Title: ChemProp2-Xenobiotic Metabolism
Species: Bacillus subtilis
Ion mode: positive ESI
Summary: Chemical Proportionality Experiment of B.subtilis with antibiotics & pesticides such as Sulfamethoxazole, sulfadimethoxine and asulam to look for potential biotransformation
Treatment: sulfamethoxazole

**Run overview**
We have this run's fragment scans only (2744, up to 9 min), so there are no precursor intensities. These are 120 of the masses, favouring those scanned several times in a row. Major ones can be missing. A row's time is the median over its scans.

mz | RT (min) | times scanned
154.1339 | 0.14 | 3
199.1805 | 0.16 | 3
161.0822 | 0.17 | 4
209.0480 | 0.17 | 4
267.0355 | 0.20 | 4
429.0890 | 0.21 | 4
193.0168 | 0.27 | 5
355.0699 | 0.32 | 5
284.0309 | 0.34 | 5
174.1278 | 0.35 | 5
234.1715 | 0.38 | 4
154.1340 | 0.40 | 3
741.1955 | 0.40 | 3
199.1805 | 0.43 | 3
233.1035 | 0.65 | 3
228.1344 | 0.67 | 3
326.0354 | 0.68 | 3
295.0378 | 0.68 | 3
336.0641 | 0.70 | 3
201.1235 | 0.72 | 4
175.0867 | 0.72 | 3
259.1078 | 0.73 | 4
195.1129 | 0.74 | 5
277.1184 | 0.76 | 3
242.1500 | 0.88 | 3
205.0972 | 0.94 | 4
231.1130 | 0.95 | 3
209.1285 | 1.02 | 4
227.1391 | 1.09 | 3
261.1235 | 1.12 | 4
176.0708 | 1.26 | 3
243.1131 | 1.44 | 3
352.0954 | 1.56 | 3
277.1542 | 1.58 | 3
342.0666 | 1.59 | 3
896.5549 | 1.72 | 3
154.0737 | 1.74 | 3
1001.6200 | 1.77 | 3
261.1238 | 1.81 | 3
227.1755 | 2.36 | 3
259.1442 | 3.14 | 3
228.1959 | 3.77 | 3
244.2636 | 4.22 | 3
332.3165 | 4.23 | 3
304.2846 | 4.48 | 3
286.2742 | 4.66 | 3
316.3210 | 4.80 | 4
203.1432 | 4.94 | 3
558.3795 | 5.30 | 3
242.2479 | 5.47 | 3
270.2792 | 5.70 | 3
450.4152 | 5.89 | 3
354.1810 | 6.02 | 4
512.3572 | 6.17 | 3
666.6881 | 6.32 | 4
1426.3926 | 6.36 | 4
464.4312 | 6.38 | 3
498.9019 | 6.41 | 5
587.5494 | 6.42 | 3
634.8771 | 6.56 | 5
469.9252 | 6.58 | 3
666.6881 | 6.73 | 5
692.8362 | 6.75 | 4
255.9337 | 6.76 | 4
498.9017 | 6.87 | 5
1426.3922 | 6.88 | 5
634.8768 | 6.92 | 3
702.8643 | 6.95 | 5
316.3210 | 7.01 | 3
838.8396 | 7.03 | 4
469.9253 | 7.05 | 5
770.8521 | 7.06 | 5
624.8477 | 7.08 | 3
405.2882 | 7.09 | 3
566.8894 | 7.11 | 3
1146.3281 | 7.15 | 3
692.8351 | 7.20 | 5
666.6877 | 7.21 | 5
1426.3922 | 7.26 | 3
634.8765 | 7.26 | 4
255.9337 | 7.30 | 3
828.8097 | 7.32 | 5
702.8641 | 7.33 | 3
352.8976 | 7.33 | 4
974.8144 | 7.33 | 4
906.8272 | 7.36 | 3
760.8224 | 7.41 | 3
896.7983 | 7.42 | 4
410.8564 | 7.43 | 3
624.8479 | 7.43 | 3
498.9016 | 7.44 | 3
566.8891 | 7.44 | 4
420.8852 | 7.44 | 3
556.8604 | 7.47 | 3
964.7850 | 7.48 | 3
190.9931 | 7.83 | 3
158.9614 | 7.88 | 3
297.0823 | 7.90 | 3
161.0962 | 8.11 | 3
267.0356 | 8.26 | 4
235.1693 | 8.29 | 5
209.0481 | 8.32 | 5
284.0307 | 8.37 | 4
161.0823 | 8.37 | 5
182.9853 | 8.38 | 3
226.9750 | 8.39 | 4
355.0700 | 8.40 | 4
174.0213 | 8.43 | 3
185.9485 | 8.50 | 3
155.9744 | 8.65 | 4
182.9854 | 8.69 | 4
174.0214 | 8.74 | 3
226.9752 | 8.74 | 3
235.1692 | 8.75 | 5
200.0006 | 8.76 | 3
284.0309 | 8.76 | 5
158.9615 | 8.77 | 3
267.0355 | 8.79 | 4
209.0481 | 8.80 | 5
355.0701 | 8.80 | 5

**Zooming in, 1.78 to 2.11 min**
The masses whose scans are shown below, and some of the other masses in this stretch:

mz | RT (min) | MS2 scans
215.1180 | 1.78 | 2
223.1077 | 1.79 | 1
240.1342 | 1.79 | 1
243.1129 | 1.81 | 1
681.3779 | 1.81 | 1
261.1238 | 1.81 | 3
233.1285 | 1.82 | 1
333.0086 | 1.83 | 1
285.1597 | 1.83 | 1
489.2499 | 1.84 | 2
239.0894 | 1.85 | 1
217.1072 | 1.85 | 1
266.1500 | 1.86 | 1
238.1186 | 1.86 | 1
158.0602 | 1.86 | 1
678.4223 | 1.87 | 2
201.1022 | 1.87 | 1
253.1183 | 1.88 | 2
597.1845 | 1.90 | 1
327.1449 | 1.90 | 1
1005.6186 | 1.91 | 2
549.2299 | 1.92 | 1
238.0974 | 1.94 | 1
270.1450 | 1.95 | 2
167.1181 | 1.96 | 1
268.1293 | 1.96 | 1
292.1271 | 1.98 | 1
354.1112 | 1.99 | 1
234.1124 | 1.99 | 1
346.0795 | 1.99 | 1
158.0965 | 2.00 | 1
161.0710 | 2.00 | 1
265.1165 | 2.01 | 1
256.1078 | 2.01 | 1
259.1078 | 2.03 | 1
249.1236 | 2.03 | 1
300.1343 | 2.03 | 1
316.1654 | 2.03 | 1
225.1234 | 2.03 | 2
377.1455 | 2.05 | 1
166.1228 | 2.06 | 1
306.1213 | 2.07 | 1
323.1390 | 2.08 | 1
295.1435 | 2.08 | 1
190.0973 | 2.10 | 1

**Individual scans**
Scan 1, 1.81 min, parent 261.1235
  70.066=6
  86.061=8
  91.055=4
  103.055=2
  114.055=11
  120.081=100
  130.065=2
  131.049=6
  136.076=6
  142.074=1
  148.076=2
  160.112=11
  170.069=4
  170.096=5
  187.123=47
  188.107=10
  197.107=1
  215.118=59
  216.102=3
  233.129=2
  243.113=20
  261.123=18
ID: [M+H]+ of C14H16N2O3; probably cyclo(-L-Phe-D-6-Hyp), O=C1C(Cc2ccccc2)N=C(O)C2(O)CCCN12 or a near isomer.
Peaks: 261.123 = C14H17N2O3+ (precursor) | 243.113 = C14H15N2O2+ (H2O lost) | 215.118 = C13H15N2O+ (CH2O2 lost) | 188.107 = C12H14NO+ (C2H3NO2 lost) | 187.123 = C12H15N2+ (C2H2O3 lost) | 170.096 = C12H12N+ (C2H5NO3 lost) | 160.112 = C11H14N+ (C3H3NO3 lost) | 136.076 = C8H10NO+ (C6H7NO2 lost) | 131.049 = C9H7O+ (C5H10N2O2 lost) | 120.081 = C8H10N+ (C6H7NO3 lost) | 114.055 = C5H8NO2+ (C9H9NO lost) | 86.061 = C4H8NO+ (C10H9NO2 lost) | 70.066 = C4H8N+ (C10H9NO3 lost)

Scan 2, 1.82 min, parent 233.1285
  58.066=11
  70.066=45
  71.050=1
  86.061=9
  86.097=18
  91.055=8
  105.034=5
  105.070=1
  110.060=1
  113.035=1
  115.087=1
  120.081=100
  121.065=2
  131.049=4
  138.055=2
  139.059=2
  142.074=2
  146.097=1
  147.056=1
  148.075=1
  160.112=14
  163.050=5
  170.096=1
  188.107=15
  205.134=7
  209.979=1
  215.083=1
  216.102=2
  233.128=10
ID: C13H17N2O2+; most likely C13H16N2O2 as [M+H]+. No structure assigned.
Peaks: 233.128 = C13H17N2O2+ (precursor) | 205.134 = C12H17N2O+ (CO lost) | 188.107 = C12H14NO+ (CH3NO lost) | 163.050 = C8H7N2O2+ (C5H10 lost) | 160.112 = C11H14N+ (C2H3NO2 lost) | 120.081 = C8H10N+ (C5H7NO2 lost) | 105.034 = C7H5O+ (C6H12N2O lost) | 91.055 = C7H7+ (C6H10N2O2 lost) | 86.097 = C5H12N+ (C8H5NO2 lost) | 86.061 = C4H8NO+ (C9H9NO lost) | 70.066 = C4H8N+ (C9H9NO2 lost) | 58.066 = C3H8N+ (C10H9NO2 lost)
Structure candidates for C13H16N2O2 [M+H]+, most likely first: 30% 3-benzyl-6-ethylpiperazine-2,5-dione, CCC1NC(=O)C(Cc2ccccc2)NC1=O | 6% 6-benzyl-3,3-dimethylpiperazine-2,5-dione, CC1(C)NC(=O)C(Cc2ccccc2)NC1=O | 3% 6-ethyl-3-methyl-3-phenylpiperazine-2,5-dione, CCC1NC(=O)C(C)(c2ccccc2)NC1=O | 61% other

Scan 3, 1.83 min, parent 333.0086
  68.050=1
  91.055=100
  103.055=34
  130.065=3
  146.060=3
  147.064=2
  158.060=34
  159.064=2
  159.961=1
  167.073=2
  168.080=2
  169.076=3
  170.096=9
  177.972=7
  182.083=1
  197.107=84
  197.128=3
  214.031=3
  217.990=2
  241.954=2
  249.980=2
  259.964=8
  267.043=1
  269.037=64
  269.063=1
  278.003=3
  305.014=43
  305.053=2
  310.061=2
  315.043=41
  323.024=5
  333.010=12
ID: Neutral losses: CO to 305.014. By mass alone: 103.055 C8H7+, 91.055 C7H7+. Often a marker: 91.055 (benzyl or tropylium); isomers are possible. No confident formula. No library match.

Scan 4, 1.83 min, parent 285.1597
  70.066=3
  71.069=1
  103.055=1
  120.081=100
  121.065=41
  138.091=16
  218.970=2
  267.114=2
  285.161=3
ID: Tentatively 2-amino-N-[2-(4-hydroxyphenyl)ethyl]-3-phenylpropanamide, NC(Cc1ccccc1)C(=O)NCCc1ccc(O)cc1 (C17H20N2O2, [M+H]+).
Peaks: 285.161 = C17H21N2O2+ (precursor) | 138.091 = C8H12NO+ (C9H9NO lost) | 121.065 = C8H9O+ (C9H12N2O lost) | 120.081 = C8H10N+ (C9H11NO2 lost)
Structure candidates for C17H20N2O2 [M+H]+, most likely first: 63% 2-amino-N-[2-(4-hydroxyphenyl)ethyl]-3-phenylpropanamide, NC(Cc1ccccc1)C(=O)NCCc1ccc(O)cc1 | 37% other

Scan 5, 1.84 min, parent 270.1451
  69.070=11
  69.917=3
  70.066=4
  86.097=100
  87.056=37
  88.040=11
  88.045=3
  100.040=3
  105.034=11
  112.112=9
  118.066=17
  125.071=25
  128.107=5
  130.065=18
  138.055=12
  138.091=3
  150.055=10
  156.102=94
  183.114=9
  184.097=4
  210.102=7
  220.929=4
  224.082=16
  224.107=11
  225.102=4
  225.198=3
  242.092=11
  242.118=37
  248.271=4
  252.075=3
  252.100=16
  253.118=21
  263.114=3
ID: Ion formula probably C12H20N3O4+.
Peaks: 253.118 = C12H17N2O4+ (NH3 lost) | 184.097 = C9H14NO3+ (C3H6N2O lost) | 183.114 = C9H15N2O2+ (C3H5NO2 lost) | 156.102 = C8H14NO2+ (C4H6N2O2 lost) | 150.055 = C8H8NO2+ (C4H12N2O2 lost) | 138.055 = C7H8NO2+ (C5H12N2O2 lost) | 130.065 = C9H8N+ | 128.107 = C7H14NO+ (C5H6N2O3 lost) | 125.071 = C6H9N2O+ (C6H11NO3 lost) | 118.066 = C8H8N+ (C4H12N2O4 lost) | 112.112 = C7H14N+ (C5H6N2O4 lost) | 105.034 = C7H5O+ (C5H15N3O3 lost) | 88.040 = C3H6NO2+ (C9H14N2O2 lost) | 87.056 = C3H7N2O+ (C9H13NO3 lost) | 86.097 = C5H12N+ (C7H8N2O4 lost) | 70.066 = C4H8N+ | 69.070 = C5H9+

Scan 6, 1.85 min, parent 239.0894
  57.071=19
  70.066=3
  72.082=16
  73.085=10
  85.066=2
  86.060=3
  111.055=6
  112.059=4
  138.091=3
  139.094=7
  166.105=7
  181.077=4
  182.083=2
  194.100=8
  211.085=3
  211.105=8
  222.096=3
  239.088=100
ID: By mass alone: 111.055 C5H7N2O+, 86.060 C4H8NO+. No confident formula. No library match.

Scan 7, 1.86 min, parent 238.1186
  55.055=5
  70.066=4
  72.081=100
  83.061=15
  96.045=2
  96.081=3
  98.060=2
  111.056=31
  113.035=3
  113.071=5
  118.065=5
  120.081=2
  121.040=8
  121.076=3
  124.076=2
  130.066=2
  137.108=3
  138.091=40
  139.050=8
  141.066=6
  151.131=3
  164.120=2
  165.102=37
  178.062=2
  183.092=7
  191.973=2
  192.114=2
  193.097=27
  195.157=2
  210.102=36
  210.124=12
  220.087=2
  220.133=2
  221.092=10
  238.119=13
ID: C11H16N3O3+; most likely C11H15N3O3 as [M+H]+. No structure assigned.
Peaks: 238.119 = C11H16N3O3+ (precursor) | 221.092 = C11H13N2O3+ (NH3 lost) | 210.124 = C10H16N3O2+ (CO lost) | 193.097 = C10H13N2O2+ (CH3NO lost) | 165.102 = C9H13N2O+ (C2H3NO2 lost) | 141.066 = C6H9N2O2+ (C5H7NO lost) | 139.050 = C6H7N2O2+ (C5H9NO lost) | 138.091 = C8H12NO+ (C3H4N2O2 lost) | 121.040 = C6H5N2O+ (C5H11NO2 lost) | 118.065 = C8H8N+ (C3H8N2O3 lost) | 113.071 = C5H9N2O+ (C6H7NO2 lost) | 111.056 = C5H7N2O+ (C6H9NO2 lost) | 83.061 = C4H7N2+ (C7H9NO3 lost) | 72.081 = C4H10N+ (C7H6N2O3 lost) | 55.055 = C4H7+ (C7H9N3O3 lost)

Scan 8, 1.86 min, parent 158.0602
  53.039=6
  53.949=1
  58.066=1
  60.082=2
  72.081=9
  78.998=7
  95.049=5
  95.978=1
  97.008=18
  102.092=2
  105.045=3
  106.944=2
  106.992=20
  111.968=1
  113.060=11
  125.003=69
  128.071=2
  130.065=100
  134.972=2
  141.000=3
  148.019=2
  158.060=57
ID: Ion formula probably C10H8NO+.

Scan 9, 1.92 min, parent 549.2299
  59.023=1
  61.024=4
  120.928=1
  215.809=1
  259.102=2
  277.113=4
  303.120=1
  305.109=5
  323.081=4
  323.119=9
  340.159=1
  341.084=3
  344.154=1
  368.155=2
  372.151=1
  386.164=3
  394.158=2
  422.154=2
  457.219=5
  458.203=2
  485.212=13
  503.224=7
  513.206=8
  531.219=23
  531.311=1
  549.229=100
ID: Formula C23H27F3N10O3 ([M+H]+), rings plus double bonds: 14. No structure assigned.
Peaks: 549.229 = C23H28F3N10O3+ (precursor) | 531.219 = C23H26F3N10O2+ (H2O lost) | 513.206 = C23H25F2N9O3+• | 503.224 = C22H26F3N10O+ (CH2O2 lost) | 485.212 = C19H26F3N9O3+• | 458.203 = C21H23F3N9+ (C2H5NO3 lost) | 422.154 = C21H18F2N7O+ | 386.164 = C19H21FN5O3+ (C4H7F2N5 lost) | 344.154 = C14H20F2N5O3+ | 341.084 = C10H8F3N10O+ | 277.113 = C8H12F3N8+

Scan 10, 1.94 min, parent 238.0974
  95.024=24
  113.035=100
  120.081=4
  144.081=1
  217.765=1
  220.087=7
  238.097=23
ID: C14H12N3O+; most likely C14H11N3O as [M+H]+. No structure assigned. Some main peaks are unassigned, so the spectrum may be mixed.

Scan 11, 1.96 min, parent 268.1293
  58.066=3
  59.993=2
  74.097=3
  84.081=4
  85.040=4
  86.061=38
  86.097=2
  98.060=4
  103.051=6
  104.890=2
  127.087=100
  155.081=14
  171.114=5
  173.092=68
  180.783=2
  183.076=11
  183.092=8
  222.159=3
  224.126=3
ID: Ion formula probably C12H18N3O4+.
Peaks: 183.076 = C8H11N2O3+ (C4H7NO lost) | 173.092 = C7H13N2O3+ (C5H5NO lost) | 171.114 = C8H15N2O2+ (C4H3NO2 lost) | 155.081 = C7H11N2O2+ (C5H7NO2 lost) | 127.087 = C6H11N2O+ (C6H7NO3 lost) | 103.051 = C3H7N2O2+ (C9H11NO2 lost) | 86.061 = C4H8NO+ (C8H10N2O3 lost) | 85.040 = C3H5N2O+ (C9H13NO3 lost) | 84.081 = C5H10N+ (C7H8N2O4 lost)
Structure candidates for C12H17N3O4 [M+H]+, most likely first: 16% CCCC1NC(=O)N(CC(=O)N2CCCC2=O)C1=O (in silico) | 84% other

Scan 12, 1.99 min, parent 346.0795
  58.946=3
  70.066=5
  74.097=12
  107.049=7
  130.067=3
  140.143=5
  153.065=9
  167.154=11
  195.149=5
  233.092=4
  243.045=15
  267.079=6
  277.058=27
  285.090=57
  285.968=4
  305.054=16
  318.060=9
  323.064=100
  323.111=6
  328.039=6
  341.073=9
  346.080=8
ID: By mass alone: 140.143 C9H18N+, 107.049 C7H7O+, 74.097 C4H12N+, 70.066 C4H8N+. No confident formula. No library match.

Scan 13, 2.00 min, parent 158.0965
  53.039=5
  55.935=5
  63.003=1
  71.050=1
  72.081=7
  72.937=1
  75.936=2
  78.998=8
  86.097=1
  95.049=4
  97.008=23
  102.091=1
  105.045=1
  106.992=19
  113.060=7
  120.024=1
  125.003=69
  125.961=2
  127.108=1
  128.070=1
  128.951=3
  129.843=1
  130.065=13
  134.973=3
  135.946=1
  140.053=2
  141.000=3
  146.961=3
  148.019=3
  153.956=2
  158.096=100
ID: Neutral losses: C2H4 to 130.065. By mass alone: 130.065 C9H8N+. Often a marker: 130.065 (indole methylene); isomers are possible. No confident formula. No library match.

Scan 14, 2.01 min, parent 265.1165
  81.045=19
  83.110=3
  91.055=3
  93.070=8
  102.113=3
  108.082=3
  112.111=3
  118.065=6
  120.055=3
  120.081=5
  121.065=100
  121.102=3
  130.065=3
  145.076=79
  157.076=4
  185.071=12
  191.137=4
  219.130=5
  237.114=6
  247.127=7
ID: By mass alone: 121.065 C8H9O+, 120.081 C8H10N+, 118.065 C8H8N+, 93.070 C7H9+, 81.045 C4H5N2+. No confident formula. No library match.

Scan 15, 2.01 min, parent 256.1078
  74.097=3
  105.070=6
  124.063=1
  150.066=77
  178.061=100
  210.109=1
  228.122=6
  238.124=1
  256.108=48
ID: C14H14N3O2+; most likely C14H13N3O2 as [M+H]+. No structure assigned. A better scan would help confirm this.
Peaks: 256.108 = C14H14N3O2+ (precursor) | 178.061 = C8H8N3O2+ (C6H6 lost) | 150.066 = C7H8N3O+ (C7H6O lost) | 105.070 = C8H9+ (C6H5N3O2 lost)

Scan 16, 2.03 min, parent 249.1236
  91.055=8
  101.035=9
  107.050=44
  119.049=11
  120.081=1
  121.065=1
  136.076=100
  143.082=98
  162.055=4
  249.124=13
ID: Tentatively 5-[(4-hydroxyphenyl)methyl]-3-propylimidazolidine-2,4-dione, CCCN1C(=O)NC(Cc2ccc(O)cc2)C1=O (C13H16N2O3, [M+H]+).
Peaks: 249.124 = C13H17N2O3+ (precursor) | 143.082 = C6H11N2O2+ (C7H6O lost) | 136.076 = C8H10NO+ (C5H7NO2 lost) | 119.049 = C8H7O+ (C5H10N2O2 lost) | 107.050 = C7H7O+ (C6H10N2O2 lost) | 101.035 = C3H5N2O2+ (C10H12O lost) | 91.055 = C7H7+ (C6H10N2O3 lost)
Structure candidates for C13H16N2O3 [M+H]+, most likely first: 68% 5-[(4-hydroxyphenyl)methyl]-3-propylimidazolidine-2,4-dione, CCCN1C(=O)NC(Cc2ccc(O)cc2)C1=O | 32% other

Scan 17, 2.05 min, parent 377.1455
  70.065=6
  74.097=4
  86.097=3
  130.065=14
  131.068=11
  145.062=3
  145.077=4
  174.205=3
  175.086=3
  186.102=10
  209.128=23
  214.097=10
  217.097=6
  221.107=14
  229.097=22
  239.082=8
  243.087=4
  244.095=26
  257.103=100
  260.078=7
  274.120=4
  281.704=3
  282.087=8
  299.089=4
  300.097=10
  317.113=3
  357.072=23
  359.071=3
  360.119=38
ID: Tentatively Riboflavin, Cc1cc2nc3c(=O)[nH]c(=O)nc-3n(CC(O)C(O)C(O)CO)c2cc1C (C17H20N4O6, [M+H]+).
Peaks: 360.119 = C17H18N3O6+ (NH3 lost) | 243.087 = C11H15O6+ (C6H6N4 lost) | 239.082 = C14H11N2O2+ (C3H10N2O4 lost) | 229.097 = C13H13N2O2+ (C4H8N2O4 lost) | 221.107 = C15H13N2+ (C2H8N2O6 lost) | 217.097 = C12H13N2O2+ (C5H8N2O4 lost) | 214.097 = C12H12N3O+ (C5H9NO5 lost) | 209.128 = C11H17N2O2+ (C6H4N2O4 lost) | 186.102 = C11H12N3+ (C6H9NO6 lost) | 145.077 = C9H9N2+ | 130.065 = C9H8N+ | 74.097 = C4H12N+ | 70.065 = C4H8N+
Structure candidates for C17H20N4O6 [M+H]+, most likely first: 67% Riboflavin, Cc1cc2nc3c(=O)[nH]c(=O)nc-3n(CC(O)C(O)C(O)CO)c2cc1C | 7% Cc1cc(CC(O)C(O)C(O)CO)c2nc3[nH]c(=O)[nH]c(=O)c3nc2c1C | 26% other

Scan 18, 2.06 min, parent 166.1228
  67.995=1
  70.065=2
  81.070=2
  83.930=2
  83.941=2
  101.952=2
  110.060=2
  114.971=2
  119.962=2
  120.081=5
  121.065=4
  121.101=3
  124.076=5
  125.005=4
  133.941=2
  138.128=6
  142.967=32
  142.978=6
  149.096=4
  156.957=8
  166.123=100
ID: Composition C10H16NO+; not identified further. A better scan would help confirm this.

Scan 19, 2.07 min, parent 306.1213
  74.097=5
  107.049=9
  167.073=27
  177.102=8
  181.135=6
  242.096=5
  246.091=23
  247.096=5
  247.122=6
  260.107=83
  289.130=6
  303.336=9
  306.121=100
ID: Composition C16H17N3NaO2+; not identified further. This ion alone may not settle the call.

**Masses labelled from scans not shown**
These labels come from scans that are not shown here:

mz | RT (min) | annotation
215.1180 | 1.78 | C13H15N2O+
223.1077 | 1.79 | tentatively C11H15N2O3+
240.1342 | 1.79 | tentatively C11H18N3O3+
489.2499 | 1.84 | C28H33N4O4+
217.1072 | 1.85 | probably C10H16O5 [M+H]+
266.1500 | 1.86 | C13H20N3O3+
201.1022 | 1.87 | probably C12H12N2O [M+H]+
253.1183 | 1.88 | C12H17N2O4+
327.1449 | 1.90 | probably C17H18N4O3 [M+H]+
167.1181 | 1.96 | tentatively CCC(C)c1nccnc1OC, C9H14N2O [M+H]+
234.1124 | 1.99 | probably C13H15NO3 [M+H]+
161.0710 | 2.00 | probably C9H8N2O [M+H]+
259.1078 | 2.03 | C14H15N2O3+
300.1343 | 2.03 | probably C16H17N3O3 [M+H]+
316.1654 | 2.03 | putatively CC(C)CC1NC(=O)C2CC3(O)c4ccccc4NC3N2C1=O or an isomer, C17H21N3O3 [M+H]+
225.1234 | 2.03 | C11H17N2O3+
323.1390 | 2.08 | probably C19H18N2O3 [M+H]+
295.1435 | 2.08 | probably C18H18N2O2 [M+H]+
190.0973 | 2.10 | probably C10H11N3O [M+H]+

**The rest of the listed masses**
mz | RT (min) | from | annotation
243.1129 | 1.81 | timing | probably [M+H-H2O]+ of the molecule that gives 261.1238 (likely cyclo(-L-Phe-D-6-Hyp) or an isomer)
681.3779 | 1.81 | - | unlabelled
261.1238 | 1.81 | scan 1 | likely cyclo(-L-Phe-D-6-Hyp) or an isomer, C14H16N2O3 [M+H]+
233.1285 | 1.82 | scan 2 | probably C13H16N2O2 [M+H]+
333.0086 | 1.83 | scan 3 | unlabelled
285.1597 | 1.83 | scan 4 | tentatively 2-amino-N-[2-(4-hydroxyphenyl)ethyl]-3-phenylpropanamide, C17H20N2O2 [M+H]+
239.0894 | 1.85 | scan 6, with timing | probably [M+Na]+ of the molecule that gives 217.1072 (C10H16O5)
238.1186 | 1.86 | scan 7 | probably C11H15N3O3 [M+H]+
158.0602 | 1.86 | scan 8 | tentatively C10H8NO+
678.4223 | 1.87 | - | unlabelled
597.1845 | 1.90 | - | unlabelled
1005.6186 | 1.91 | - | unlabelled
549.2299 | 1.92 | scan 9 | probably C23H27F3N10O3 [M+H]+
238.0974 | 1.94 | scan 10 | probably C14H11N3O [M+H]+ (the spectrum may be mixed)
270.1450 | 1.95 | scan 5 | tentatively C12H20N3O4+
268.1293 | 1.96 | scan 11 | tentatively C12H18N3O4+
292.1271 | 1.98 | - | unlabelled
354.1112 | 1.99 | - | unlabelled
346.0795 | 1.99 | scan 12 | unlabelled
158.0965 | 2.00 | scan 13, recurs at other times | unlabelled (perhaps background, or a peak's tail)
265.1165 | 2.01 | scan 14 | unlabelled
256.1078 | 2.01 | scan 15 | probably C14H13N3O2 [M+H]+
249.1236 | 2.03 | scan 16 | tentatively 5-[(4-hydroxyphenyl)methyl]-3-propylimidazolidine-2,4-dione, C13H16N2O3 [M+H]+
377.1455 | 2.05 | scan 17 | tentatively Riboflavin, C17H20N4O6 [M+H]+
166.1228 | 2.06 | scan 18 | probably C10H16NO+
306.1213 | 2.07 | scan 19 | probably C16H17N3NaO2+

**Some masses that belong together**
- At 1.81 min, 2 masses probably come from one molecule, likely cyclo(-L-Phe-D-6-Hyp) or an isomer (C14H16N2O3): 261.1238 [M+H]+ and 243.1129 [M+H-H2O]+.
- At 1.85 min, 2 masses probably come from one molecule, C10H16O5: 217.1072 [M+H]+ and 239.0894 [M+Na]+.